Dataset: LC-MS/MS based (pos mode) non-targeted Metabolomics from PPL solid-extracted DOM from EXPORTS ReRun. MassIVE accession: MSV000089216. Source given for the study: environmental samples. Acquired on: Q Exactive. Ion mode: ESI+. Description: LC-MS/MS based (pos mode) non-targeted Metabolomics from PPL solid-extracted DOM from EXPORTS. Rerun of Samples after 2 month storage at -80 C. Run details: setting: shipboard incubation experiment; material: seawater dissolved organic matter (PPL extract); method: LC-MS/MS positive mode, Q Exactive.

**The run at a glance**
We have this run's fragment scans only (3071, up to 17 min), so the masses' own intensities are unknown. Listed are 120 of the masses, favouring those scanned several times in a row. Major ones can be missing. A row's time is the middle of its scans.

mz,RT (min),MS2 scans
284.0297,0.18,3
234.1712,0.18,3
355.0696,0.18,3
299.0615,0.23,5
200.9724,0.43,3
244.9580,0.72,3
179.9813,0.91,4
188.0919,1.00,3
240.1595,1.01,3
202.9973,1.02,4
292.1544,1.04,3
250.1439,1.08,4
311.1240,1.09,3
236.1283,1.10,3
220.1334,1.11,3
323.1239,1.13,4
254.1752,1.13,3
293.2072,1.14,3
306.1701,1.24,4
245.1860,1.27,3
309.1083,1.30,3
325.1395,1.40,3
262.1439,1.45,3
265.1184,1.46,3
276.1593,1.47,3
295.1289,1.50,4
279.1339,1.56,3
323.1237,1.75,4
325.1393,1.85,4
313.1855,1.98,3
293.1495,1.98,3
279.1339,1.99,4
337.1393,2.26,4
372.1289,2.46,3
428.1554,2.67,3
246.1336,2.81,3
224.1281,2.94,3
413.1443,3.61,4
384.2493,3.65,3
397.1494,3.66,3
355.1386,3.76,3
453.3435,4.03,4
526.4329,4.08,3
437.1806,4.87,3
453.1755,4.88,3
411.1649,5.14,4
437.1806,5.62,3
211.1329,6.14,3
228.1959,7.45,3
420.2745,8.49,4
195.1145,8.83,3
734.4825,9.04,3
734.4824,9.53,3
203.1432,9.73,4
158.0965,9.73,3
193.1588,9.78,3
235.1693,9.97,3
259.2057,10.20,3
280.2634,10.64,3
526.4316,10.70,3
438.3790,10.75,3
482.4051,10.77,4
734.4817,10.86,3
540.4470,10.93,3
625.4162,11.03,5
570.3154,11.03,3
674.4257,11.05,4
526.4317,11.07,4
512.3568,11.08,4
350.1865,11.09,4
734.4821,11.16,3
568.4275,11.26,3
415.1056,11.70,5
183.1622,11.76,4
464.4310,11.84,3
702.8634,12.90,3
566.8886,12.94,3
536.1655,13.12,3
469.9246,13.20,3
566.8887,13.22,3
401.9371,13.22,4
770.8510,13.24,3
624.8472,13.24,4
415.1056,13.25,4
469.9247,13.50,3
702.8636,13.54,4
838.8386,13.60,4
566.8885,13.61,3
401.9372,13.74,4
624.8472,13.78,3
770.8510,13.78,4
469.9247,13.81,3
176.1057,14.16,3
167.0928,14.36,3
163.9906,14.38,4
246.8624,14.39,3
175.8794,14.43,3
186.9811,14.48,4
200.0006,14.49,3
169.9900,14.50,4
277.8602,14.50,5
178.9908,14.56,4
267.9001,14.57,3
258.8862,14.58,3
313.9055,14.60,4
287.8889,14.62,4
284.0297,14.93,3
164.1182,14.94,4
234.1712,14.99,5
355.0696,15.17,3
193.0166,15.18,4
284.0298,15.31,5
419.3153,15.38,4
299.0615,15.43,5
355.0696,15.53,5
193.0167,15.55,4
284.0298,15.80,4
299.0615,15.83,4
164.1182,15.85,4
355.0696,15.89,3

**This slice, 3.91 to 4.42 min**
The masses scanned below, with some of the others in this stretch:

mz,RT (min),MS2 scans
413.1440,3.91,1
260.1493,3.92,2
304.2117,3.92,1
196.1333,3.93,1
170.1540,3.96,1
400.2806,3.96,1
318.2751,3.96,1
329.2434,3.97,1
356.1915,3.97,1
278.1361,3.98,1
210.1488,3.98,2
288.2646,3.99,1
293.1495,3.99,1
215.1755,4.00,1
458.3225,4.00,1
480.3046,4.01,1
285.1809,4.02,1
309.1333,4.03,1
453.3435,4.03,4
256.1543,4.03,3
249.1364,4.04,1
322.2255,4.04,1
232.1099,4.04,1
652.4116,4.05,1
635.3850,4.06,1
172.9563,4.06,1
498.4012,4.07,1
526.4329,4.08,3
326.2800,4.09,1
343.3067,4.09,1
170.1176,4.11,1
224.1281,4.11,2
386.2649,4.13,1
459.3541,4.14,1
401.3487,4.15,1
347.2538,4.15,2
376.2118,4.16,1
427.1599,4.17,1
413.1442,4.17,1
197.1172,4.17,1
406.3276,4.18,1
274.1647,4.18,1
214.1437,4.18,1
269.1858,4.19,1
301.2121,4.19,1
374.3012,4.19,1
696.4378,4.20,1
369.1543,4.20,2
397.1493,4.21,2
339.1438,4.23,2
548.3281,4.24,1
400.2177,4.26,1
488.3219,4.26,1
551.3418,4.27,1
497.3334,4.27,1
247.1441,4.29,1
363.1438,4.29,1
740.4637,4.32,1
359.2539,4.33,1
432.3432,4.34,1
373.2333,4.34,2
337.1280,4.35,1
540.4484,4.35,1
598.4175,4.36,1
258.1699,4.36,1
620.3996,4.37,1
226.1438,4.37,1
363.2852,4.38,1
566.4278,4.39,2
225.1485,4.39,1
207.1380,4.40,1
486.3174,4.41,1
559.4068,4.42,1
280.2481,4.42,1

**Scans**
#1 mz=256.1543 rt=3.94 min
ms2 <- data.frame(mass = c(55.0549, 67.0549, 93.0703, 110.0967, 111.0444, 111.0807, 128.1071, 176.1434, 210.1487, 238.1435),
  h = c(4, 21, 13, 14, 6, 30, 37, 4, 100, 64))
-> C13H22NO4+; most likely C13H21NO4 as [M+H]+. No structure assigned. Confidence 0.77.
Peaks:
- 55.0549 C4H7+
- 67.0549 C5H7+ loss of C8H15NO4
- 93.0703 C7H9+ loss of C6H13NO4
- 110.0967 C7H12N+ loss of C6H10O4
- 111.0444 C6H7O2+ loss of C7H15NO2
- 111.0807 C7H11O+ loss of C6H11NO3
- 128.1071 C7H14NO+ loss of C6H8O3
- 176.1434 C12H18N+ loss of CH4O4
- 210.1487 C12H20NO2+ loss of CH2O2
- 238.1435 C13H20NO3+ loss of H2O

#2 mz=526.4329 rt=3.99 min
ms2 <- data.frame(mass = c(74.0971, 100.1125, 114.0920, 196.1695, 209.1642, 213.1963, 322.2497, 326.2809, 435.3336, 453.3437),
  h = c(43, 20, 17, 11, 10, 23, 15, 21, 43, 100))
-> By mass alone: 114.0920 C6H12NO+, 100.1125 C6H14N+, 74.0971 C4H12N+.

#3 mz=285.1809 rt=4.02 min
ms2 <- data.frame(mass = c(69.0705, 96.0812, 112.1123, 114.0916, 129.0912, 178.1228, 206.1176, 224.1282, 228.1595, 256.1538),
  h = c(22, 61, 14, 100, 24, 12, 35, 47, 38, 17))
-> Ion formula probably C14H25N2O4+. This ion alone may not settle the call. Confidence 0.52.
Peaks:
- 69.0705 C5H9+
- 96.0812 C6H10N+ loss of C8H15NO4
- 112.1123 C7H14N+ loss of C7H11NO4
- 114.0916 C6H12NO+ loss of C8H13NO3
- 129.0912 C7H13O2+ loss of C7H12N2O2
- 178.1228 C11H16NO+ loss of C3H9NO3
- 206.1176 C12H16NO2+
- 224.1282 C12H18NO3+ loss of C2H7NO
- 228.1595 C12H22NO3+ loss of C2H3NO

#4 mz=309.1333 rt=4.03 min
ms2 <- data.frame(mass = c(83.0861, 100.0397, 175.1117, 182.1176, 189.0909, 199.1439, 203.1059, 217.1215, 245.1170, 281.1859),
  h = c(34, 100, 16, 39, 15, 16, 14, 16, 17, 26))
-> C16H21O6+; most likely C16H20O6 as [M+H]+. No structure assigned.

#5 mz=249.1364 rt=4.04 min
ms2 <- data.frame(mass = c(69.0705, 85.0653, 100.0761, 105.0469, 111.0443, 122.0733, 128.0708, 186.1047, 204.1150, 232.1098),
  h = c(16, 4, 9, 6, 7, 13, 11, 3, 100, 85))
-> C11H22ClN2O2+; most likely C11H21ClN2O2 as [M+H]+. No structure assigned. Confidence 0.89.
Peaks:
- 69.0705 C5H9+ loss of C6H13ClN2O2
- 85.0653 C5H9O+ loss of C6H13ClN2O
- 100.0761 C5H10NO+ loss of C6H12ClNO
- 105.0469 C5H10Cl+ loss of C6H12N2O2
- 111.0443 C6H7O2+
- 122.0733 C5H13ClN+ loss of C6H9NO2
- 128.0708 C6H10NO2+ loss of C5H12ClN
- 204.1150 C10H19ClNO+ loss of CH3NO
- 232.1098 C11H19ClNO2+ loss of NH3
Structure candidates for C11H21ClN2O2 [M+H]+, most likely first:
- 0.21 NC(=O)CCCCC(=O)NCCCCCCl (in silico)
- 0.79 not listed

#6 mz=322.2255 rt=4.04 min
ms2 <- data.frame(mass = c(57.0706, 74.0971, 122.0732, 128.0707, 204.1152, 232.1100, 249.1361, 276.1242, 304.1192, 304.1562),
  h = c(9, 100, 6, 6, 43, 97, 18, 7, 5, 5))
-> By mass alone: 74.0971 C4H12N+.

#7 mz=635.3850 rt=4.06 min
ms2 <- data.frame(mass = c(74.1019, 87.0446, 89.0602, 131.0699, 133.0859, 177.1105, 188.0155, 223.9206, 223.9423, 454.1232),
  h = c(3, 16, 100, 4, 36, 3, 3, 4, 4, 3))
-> Likely HO-PEG14-OH, OCCOCCOCCOCCOCCOCCOCCOCCOCCOCCOCCOCCOCCOCCO (C28H58O15, [M+H]+). Confidence 0.82.
Peaks:
- 87.0446 C4H7O2+
- 89.0602 C4H9O2+
- 133.0859 C6H13O3+
Structure candidates for C28H58O15 [M+H]+, most likely first:
- 0.82 HO-PEG14-OH, OCCOCCOCCOCCOCCOCCOCCOCCOCCOCCOCCOCCOCCOCCO
- 0.18 not listed

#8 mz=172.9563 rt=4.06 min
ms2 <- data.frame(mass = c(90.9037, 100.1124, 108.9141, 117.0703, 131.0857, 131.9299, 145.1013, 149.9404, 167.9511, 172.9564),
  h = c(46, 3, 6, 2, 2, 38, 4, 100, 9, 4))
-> Reads as inorganic or metal-containing ion. Confidence 0.80.

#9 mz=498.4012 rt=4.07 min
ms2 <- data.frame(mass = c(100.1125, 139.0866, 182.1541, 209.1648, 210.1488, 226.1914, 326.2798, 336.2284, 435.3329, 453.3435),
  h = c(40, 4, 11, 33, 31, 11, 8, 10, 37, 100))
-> Losses from the precursor: C2H7N to 453.3435. By mass alone: 100.1125 C6H14N+.

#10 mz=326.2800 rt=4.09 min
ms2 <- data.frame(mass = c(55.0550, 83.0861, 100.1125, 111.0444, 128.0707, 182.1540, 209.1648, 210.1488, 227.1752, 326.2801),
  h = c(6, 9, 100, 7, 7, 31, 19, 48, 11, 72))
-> Composition C18H36N3O2+; not identified further. Confidence 0.96.
Peaks:
- 55.0550 C4H7+
- 83.0861 C6H11+
- 100.1125 C6H14N+
- 111.0444 C6H7O2+
- 128.0707 C6H10NO2+ loss of C12H26N2
- 182.1540 C11H20NO+ loss of C7H16N2O
- 209.1648 C12H21N2O+ loss of C6H15NO
- 210.1488 C12H20NO2+ loss of C6H16N2
- 227.1752 C12H23N2O2+ loss of C6H13N
- 326.2801 C18H36N3O2+ (precursor)

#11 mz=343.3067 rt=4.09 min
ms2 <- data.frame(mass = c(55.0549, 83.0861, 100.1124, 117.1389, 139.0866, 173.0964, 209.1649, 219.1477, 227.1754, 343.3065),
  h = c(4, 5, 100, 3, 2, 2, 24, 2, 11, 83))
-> [M+H]+ of C18H38N4O2; a weak lead is N,N'-bis(6-aminohexyl)hexanediamide, NCCCCCCNC(=O)CCCCC(=O)NCCCCCCN or something close to it. Confidence 0.51.
Peaks:
- 83.0861 C6H11+
- 100.1124 C6H14N+
- 227.1754 C12H23N2O2+ loss of C6H16N2
- 343.3065 C18H39N4O2+ (precursor)
Structure candidates for C18H38N4O2 [M+H]+, most likely first:
- 0.34 N,N'-bis(6-aminohexyl)hexanediamide, NCCCCCCNC(=O)CCCCC(=O)NCCCCCCN
- 0.66 not listed

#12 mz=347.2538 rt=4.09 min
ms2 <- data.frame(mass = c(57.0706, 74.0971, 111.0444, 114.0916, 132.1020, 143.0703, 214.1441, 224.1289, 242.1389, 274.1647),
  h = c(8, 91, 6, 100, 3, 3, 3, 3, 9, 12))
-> Ion formula probably C17H35N2O5+. Confidence 0.59.
Peaks:
- 57.0706 C4H9+
- 74.0971 C4H12N+
- 111.0444 C6H7O2+
- 114.0916 C6H12NO+
- 274.1647 C13H24NO5+ loss of C4H11N

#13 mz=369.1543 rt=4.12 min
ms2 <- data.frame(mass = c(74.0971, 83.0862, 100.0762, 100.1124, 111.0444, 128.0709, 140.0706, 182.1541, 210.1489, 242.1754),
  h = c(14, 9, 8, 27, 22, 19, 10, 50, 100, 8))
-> Ion formula probably C18H25O8+. This ion alone may not settle the call. Much of the strong signal is not assigned to this ion.

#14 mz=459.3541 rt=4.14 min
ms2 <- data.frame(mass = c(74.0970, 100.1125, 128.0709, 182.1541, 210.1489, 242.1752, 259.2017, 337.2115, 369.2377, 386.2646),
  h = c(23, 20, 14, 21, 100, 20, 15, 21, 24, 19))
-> By mass alone: 128.0709 C6H10NO2+, 100.1125 C6H14N+, 74.0970 C4H12N+. Tentative formulas, best first: C23H47N4O5+, score 0.15.

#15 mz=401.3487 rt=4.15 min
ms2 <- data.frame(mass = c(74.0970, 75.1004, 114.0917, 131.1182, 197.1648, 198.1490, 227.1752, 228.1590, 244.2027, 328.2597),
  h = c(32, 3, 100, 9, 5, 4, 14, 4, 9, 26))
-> By mass alone: 131.1182 C6H15N2O+, 114.0917 C6H12NO+, 74.0970 C4H12N+. Tentative formulas, best first: C21H45N4O3+, score 0.12.

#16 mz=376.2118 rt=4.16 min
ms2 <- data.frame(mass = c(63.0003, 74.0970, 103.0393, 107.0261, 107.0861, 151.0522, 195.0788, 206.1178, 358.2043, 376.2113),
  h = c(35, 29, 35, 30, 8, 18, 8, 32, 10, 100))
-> Composition C21H30NO5+; not identified further. A better scan would help confirm this. Confidence 0.95.
Peaks:
- 74.0970 C4H12N+
- 103.0393 C4H7O3+
- 107.0861 C8H11+
- 206.1178 C12H16NO2+ loss of C9H14O3
- 376.2113 C21H30NO5+ (precursor)

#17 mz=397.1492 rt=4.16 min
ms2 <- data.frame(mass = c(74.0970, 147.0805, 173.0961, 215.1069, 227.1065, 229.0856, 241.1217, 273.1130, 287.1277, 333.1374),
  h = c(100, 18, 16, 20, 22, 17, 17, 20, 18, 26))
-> C19H25O9+; most likely C19H24O9 as [M+H]+. No structure assigned. Confidence 0.89.
Peaks:
- 147.0805 C10H11O+
- 173.0961 C12H13O+
- 215.1069 C14H15O2+ loss of C5H10O7
- 227.1065 C15H15O2+ loss of C4H10O7
- 229.0856 C14H13O3+ loss of C5H12O6
- 273.1130 C16H17O4+ loss of C3H8O5
- 287.1277 C17H19O4+ loss of C2H6O5

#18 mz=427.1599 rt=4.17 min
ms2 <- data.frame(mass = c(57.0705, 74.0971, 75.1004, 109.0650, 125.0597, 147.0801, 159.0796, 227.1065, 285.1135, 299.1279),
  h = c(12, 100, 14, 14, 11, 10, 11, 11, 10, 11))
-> Ion formula probably C20H27O10+. This ion alone may not settle the call. Much of the strong signal is not assigned to this ion.

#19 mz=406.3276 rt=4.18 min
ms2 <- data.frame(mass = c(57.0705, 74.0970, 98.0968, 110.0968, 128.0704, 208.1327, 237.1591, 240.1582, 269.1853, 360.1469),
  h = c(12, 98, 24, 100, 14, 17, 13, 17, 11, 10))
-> By mass alone: 110.0968 C7H12N+, 98.0968 C6H12N+, 74.0970 C4H12N+, 57.0705 C4H9+. Tentative formulas, best first: C20H44N3O5+, score 0.10.

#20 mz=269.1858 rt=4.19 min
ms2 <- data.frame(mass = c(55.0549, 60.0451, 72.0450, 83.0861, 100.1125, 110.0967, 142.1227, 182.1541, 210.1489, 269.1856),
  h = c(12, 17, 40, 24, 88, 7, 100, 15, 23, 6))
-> Ion formula probably C14H25N2O3+. Confidence 0.75.
Peaks:
- 55.0549 C4H7+
- 60.0451 C2H6NO+
- 72.0450 C3H6NO+ loss of C11H19NO2
- 83.0861 C6H11+ loss of C8H14N2O3
- 100.1125 C6H14N+ loss of C8H11NO3
- 110.0967 C7H12N+ loss of C7H13NO3
- 142.1227 C8H16NO+ loss of C6H9NO2
- 182.1541 C11H20NO+ loss of C3H5NO2
- 210.1489 C12H20NO2+ loss of C2H5NO
- 269.1856 C14H25N2O3+ (precursor)

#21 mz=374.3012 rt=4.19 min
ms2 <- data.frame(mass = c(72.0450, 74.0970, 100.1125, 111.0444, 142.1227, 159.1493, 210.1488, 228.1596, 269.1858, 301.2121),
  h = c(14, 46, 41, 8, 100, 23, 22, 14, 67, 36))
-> By mass alone: 159.1493 C8H19N2O+, 142.1227 C8H16NO+, 111.0444 C6H7O2+, 100.1125 C6H14N+, 74.0970 C4H12N+, 72.0450 C3H6NO+.

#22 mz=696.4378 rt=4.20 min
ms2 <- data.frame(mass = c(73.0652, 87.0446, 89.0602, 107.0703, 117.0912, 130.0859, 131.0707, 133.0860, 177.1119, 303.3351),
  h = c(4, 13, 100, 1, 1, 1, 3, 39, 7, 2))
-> Likely HO-PEG15-OH, OCCOCCOCCOCCOCCOCCOCCOCCOCCOCCOCCOCCOCCOCCOCCO (C30H62O16, [M+NH4]+). Confidence 0.89.
Peaks:
- 87.0446 C4H7O2+
- 89.0602 C4H9O2+
- 133.0860 C6H13O3+
- 177.1119 C8H17O4+
Structure candidates for C30H62O16 [M+NH4]+, most likely first:
- 0.89 HO-PEG15-OH, OCCOCCOCCOCCOCCOCCOCCOCCOCCOCCOCCOCCOCCOCCOCCO
- 0.11 not listed

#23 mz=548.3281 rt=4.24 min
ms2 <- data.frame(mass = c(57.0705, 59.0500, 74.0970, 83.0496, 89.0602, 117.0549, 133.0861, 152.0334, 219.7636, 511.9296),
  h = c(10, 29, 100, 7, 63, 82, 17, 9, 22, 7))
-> Composition C23H50NO13+; not identified further. Confidence 0.98.
Peaks:
- 57.0705 C4H9+
- 59.0500 C3H7O+
- 83.0496 C5H7O+
- 89.0602 C4H9O2+
- 117.0549 C5H9O3+
- 133.0861 C6H13O3+

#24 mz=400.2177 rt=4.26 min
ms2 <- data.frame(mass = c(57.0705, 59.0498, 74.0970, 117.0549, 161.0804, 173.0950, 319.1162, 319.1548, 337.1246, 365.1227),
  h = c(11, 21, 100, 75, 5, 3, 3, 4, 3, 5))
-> Ion formula probably C16H34NO10+. Confidence 0.78. Class: Carboxylic acids and derivatives.
Peaks:
- 57.0705 C4H9+
- 59.0498 C3H7O+
- 117.0549 C5H9O3+
- 161.0804 C7H13O4+

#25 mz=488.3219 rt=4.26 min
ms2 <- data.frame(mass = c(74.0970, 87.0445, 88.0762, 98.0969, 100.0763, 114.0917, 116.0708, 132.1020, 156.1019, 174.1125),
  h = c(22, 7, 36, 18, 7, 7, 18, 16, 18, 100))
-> Ion formula probably C25H46NO8+. Confidence 0.78.
Peaks:
- 74.0970 C4H12N+
- 87.0445 C4H7O2+
- 88.0762 C4H10NO+
- 98.0969 C6H12N+
- 100.0763 C5H10NO+
- 114.0917 C6H12NO+
- 116.0708 C5H10NO2+
- 132.1020 C6H14NO2+
- 156.1019 C8H14NO2+
- 174.1125 C8H16NO3+

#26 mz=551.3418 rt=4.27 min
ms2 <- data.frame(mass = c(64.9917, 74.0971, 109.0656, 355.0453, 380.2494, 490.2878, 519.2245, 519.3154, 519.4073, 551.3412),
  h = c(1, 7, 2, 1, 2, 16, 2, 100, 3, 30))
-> Ion formula probably C26H48N4NaO7+. This ion alone may not settle the call. Confidence 0.63.
Peaks:
- 74.0971 C4H12N+
- 519.3154 C25H44N4NaO6+ loss of CH4O
- 551.3412 C26H48N4NaO7+ (precursor)

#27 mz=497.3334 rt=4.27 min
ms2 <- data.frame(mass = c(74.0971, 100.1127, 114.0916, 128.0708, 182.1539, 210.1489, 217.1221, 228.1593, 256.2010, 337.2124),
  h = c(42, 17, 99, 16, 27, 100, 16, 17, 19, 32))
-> By mass alone: 128.0708 C6H10NO2+, 114.0916 C6H12NO+, 100.1127 C6H14N+, 74.0971 C4H12N+. Tentative formulas, best first: C25H45N4O6+, score 0.11.

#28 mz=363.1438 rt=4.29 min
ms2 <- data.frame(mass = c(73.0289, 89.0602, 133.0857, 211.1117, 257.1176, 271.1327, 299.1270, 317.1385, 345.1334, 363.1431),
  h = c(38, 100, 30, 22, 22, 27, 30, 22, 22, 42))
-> C19H23O7+; most likely C19H22O7 as [M+H]+. No structure assigned. Confidence 0.99.
Peaks:
- 73.0289 C3H5O2+
- 89.0602 C4H9O2+
- 133.0857 C6H13O3+
- 211.1117 C15H15O+ loss of C4H8O6
- 257.1176 C16H17O3+ loss of C3H6O4
- 271.1327 C17H19O3+ loss of C2H4O4
- 317.1385 C18H21O5+ loss of CH2O2
- 345.1334 C19H21O6+ loss of H2O
- 363.1431 C19H23O7+ (precursor)
Structure candidates for C19H22O7 [M+H]+, most likely first:
- 0.12 Nagilactone C, CC(C)c1oc(=O)cc2c1C(O)C1OC(=O)C3(C)C(O)C4OC4C2(C)C13
- 0.88 not listed

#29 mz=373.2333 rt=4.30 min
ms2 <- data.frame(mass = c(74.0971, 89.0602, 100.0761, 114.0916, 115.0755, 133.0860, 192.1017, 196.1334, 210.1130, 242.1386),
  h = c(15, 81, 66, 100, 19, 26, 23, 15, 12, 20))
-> [M+H]+ of C18H32N2O6; a weak lead is O=C(O)CCCCCNC(=O)CCCCC(=O)NCCCCCC(=O)O or something close to it. Confidence 0.52.
Peaks:
- 74.0971 C4H12N+
- 89.0602 C4H9O2+
- 100.0761 C5H10NO+
- 114.0916 C6H12NO+
- 115.0755 C6H11O2+
- 133.0860 C6H13O3+
- 192.1017 C11H14NO2+
- 196.1334 C11H18NO2+ loss of C7H15NO4
- 210.1130 C11H16NO3+ loss of C7H17NO3
- 242.1386 C12H20NO4+ loss of C6H13NO2
Structure candidates for C18H32N2O6 [M+H]+, most likely first:
- 0.37 O=C(O)CCCCCNC(=O)CCCCC(=O)NCCCCCC(=O)O
- 0.63 not listed

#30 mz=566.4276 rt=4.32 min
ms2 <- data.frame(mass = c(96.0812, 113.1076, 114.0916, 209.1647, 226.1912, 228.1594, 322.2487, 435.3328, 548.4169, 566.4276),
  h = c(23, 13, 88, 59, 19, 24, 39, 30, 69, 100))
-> Tentatively O=C1CCCCCNC(=O)CCCCCNC(=O)CCCCCNC(=O)CCCCCNC(=O)CCCCCN1 (C30H55N5O5, [M+H]+). Confidence 0.58.
Peaks:
- 96.0812 C6H10N+
- 113.1076 C6H13N2+
- 114.0916 C6H12NO+
- 209.1647 C12H21N2O+
- 226.1912 C12H24N3O+
- 228.1594 C12H22NO3+
- 435.3328 C24H43N4O3+ loss of C6H13NO2
- 548.4169 C30H54N5O4+ loss of H2O
- 566.4276 C30H56N5O5+ (precursor)
Structure candidates for C30H55N5O5 [M+H]+, most likely first:
- 0.58 O=C1CCCCCNC(=O)CCCCCNC(=O)CCCCCNC(=O)CCCCCNC(=O)CCCCCN1
- 0.42 not listed

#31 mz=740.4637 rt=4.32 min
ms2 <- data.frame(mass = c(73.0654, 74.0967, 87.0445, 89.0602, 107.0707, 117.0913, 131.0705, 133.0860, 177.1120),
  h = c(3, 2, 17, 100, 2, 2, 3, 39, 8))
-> Likely HO-PEG16-OH, OCCOCCOCCOCCOCCOCCOCCOCCOCCOCCOCCOCCOCCOCCOCCOCCO (C32H66O17, [M+NH4]+). Confidence 0.84.
Peaks:
- 87.0445 C4H7O2+
- 89.0602 C4H9O2+
- 133.0860 C6H13O3+
- 177.1120 C8H17O4+
Structure candidates for C32H66O17 [M+NH4]+, most likely first:
- 0.84 HO-PEG16-OH, OCCOCCOCCOCCOCCOCCOCCOCCOCCOCCOCCOCCOCCOCCOCCOCCO
- 0.16 not listed

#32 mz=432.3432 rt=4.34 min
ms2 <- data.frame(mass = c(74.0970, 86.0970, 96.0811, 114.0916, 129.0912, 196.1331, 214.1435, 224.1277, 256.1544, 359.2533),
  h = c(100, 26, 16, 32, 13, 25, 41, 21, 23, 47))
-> By mass alone: 129.0912 C7H13O2+, 114.0916 C6H12NO+, 96.0811 C6H10N+, 86.0970 C5H12N+, 74.0970 C4H12N+.

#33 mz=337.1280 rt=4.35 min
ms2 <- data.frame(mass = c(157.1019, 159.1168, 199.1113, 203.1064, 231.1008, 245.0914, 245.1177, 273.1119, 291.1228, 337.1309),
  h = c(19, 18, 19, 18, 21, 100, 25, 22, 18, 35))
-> Ion formula probably C17H21O7+. Confidence 0.56.
Peaks:
- 157.1019 C12H13+ loss of C5H8O7
- 159.1168 C12H15+ loss of C5H6O7
- 199.1113 C14H15O+ loss of C3H6O6
- 203.1064 C13H15O2+ loss of C4H6O5
- 245.1177 C15H17O3+ loss of C2H4O4
- 273.1119 C16H17O4+ loss of CH2O2 + H2O
- 291.1228 C16H19O5+ loss of CH2O2
- 337.1309 C17H21O7+ (precursor)

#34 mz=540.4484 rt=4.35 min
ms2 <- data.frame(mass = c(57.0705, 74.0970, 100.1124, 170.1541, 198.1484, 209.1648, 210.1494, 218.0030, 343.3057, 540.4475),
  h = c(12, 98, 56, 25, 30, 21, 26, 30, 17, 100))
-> C29H58N5O4+; most likely C29H57N5O4 as [M+H]+. No structure assigned. A better scan would help confirm this. Confidence 0.88.
Peaks:
- 57.0705 C4H9+
- 74.0970 C4H12N+
- 100.1124 C6H14N+
- 170.1541 C10H20NO+
- 209.1648 C12H21N2O+
- 210.1494 C12H20NO2+
- 540.4475 C29H58N5O4+ (precursor)

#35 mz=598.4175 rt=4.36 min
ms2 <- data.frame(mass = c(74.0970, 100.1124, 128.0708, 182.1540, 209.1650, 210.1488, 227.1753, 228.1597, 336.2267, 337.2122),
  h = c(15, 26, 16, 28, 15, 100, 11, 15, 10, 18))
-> C30H56N5O7+; most likely C30H55N5O7 as [M+H]+. No structure assigned. Confidence 0.89.
Peaks:
- 74.0970 C4H12N+
- 100.1124 C6H14N+
- 128.0708 C6H10NO2+
- 182.1540 C11H20NO+
- 209.1650 C12H21N2O+
- 210.1488 C12H20NO2+
- 227.1753 C12H23N2O2+
- 228.1597 C12H22NO3+
- 337.2122 C18H29N2O4+

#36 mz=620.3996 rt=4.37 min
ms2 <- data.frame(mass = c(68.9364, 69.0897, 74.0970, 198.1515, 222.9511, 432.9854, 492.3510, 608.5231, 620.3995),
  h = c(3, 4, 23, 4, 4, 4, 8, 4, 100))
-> Elutes with scan 35, and together they fit one molecule, C30H55N5O7, as [M+H]+ there and [M+Na]+ here. That would make the ion C30H55N5NaO7+.

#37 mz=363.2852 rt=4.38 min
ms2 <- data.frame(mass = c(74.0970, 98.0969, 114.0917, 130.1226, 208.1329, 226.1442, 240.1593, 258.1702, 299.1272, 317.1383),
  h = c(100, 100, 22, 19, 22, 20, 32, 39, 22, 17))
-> By mass alone: 130.1226 C7H16NO+, 114.0917 C6H12NO+, 98.0969 C6H12N+, 74.0970 C4H12N+. Tentative formulas, best first: C18H39N2O5+, score 0.24.

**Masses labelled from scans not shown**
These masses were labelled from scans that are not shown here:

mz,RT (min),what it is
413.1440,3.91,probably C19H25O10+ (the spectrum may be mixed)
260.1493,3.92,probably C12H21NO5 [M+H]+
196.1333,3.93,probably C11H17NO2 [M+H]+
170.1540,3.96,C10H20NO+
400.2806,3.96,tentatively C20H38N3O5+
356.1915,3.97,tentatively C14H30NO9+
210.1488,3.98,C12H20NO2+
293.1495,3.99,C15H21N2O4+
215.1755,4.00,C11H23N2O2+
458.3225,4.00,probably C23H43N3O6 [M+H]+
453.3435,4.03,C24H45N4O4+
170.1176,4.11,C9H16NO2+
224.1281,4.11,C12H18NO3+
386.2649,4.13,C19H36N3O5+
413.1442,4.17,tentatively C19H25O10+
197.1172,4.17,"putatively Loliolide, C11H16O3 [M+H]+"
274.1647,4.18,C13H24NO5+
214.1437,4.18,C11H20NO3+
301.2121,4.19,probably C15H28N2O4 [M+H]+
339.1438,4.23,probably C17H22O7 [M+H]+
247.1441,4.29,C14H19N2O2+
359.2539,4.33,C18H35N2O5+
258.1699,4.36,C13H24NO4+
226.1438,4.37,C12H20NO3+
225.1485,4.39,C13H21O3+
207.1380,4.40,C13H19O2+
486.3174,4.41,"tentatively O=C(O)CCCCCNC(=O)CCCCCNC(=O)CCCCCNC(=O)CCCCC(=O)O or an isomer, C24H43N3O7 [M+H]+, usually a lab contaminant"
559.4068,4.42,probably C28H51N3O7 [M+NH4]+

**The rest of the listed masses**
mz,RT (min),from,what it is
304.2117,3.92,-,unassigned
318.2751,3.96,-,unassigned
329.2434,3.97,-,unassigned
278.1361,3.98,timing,probably [M+Na]+ of the molecule that gives 256.1543 (C13H21NO4)
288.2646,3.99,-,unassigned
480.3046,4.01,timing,probably [M+Na]+ of the molecule that gives 458.3225 (C23H43N3O6)
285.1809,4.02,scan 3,tentatively C14H25N2O4+
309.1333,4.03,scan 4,probably C16H20O6 [M+H]+
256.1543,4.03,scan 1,probably C13H21NO4 [M+H]+
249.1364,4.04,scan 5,probably C11H21ClN2O2 [M+H]+
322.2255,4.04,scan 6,unassigned
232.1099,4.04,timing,probably [M+H-NH3]+ of the molecule that gives 249.1364 (C11H21ClN2O2)
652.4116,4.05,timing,"probably [M+NH4]+ of the molecule that gives 635.3850 (likely HO-PEG14-OH), usually a lab contaminant"
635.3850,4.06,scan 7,"likely HO-PEG14-OH, C28H58O15 [M+H]+, usually a lab contaminant"
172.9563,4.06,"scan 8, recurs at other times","probably an inorganic or metal-containing ion (perhaps background, or a peak's tail)"
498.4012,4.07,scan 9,unassigned
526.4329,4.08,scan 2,unassigned
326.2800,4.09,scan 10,C18H36N3O2+
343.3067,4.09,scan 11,"tentatively N,N'-bis(6-aminohexyl)hexanediamide or an isomer, C18H38N4O2 [M+H]+, usually a lab contaminant"
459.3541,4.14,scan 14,unassigned
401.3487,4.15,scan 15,unassigned
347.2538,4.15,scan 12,tentatively C17H35N2O5+
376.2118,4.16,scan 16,probably C21H30NO5+
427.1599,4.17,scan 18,tentatively C20H27O10+ (the spectrum may be mixed)
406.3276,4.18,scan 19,unassigned
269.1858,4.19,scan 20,tentatively C14H25N2O3+
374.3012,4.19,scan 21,unassigned
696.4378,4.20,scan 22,"likely HO-PEG15-OH, C30H62O16 [M+NH4]+, usually a lab contaminant"
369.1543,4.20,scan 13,tentatively C18H25O8+ (the spectrum may be mixed)
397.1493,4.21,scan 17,probably C19H24O9 [M+H]+
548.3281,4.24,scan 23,C23H50NO13+
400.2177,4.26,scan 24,tentatively C16H34NO10+
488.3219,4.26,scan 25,tentatively C25H46NO8+
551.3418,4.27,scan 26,tentatively C26H48N4NaO7+
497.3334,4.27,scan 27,unassigned
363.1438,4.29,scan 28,probably C19H22O7 [M+H]+
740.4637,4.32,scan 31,"likely HO-PEG16-OH, C32H66O17 [M+NH4]+, usually a lab contaminant"
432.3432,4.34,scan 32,unassigned
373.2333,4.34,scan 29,"tentatively O=C(O)CCCCCNC(=O)CCCCC(=O)NCCCCCC(=O)O or an isomer, C18H32N2O6 [M+H]+, usually a lab contaminant"
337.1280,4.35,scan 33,tentatively C17H21O7+
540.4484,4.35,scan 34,probably C29H57N5O4 [M+H]+
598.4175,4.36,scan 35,probably C30H55N5O7 [M+H]+
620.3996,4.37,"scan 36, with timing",probably [M+Na]+ of the molecule that gives 598.4175 (C30H55N5O7)
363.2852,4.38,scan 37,unassigned
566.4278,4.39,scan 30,"tentatively O=C1CCCCCNC(=O)CCCCCNC(=O)CCCCCNC(=O)CCCCCNC(=O)CCCCCN1, C30H55N5O5 [M+H]+, usually a lab contaminant"
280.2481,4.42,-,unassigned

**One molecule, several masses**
- At 4.00 min, 2 masses probably come from one molecule, C23H43N3O6: 458.3225 [M+H]+ and 480.3046 [M+Na]+.
- At 4.03 min, 2 masses probably come from one molecule, C13H21NO4: 256.1543 [M+H]+ and 278.1361 [M+Na]+.
- At 4.04 min, 2 masses probably come from one molecule, C11H21ClN2O2: 249.1364 [M+H]+ and 232.1099 [M+H-NH3]+.
- At 4.06 min, 2 masses probably come from one molecule, likely HO-PEG14-OH (C28H58O15), usually a lab contaminant: 635.3850 [M+H]+ and 652.4116 [M+NH4]+.
- At 4.36 min, 2 masses probably come from one molecule, C30H55N5O7: 598.4175 [M+H]+ and 620.3996 [M+Na]+.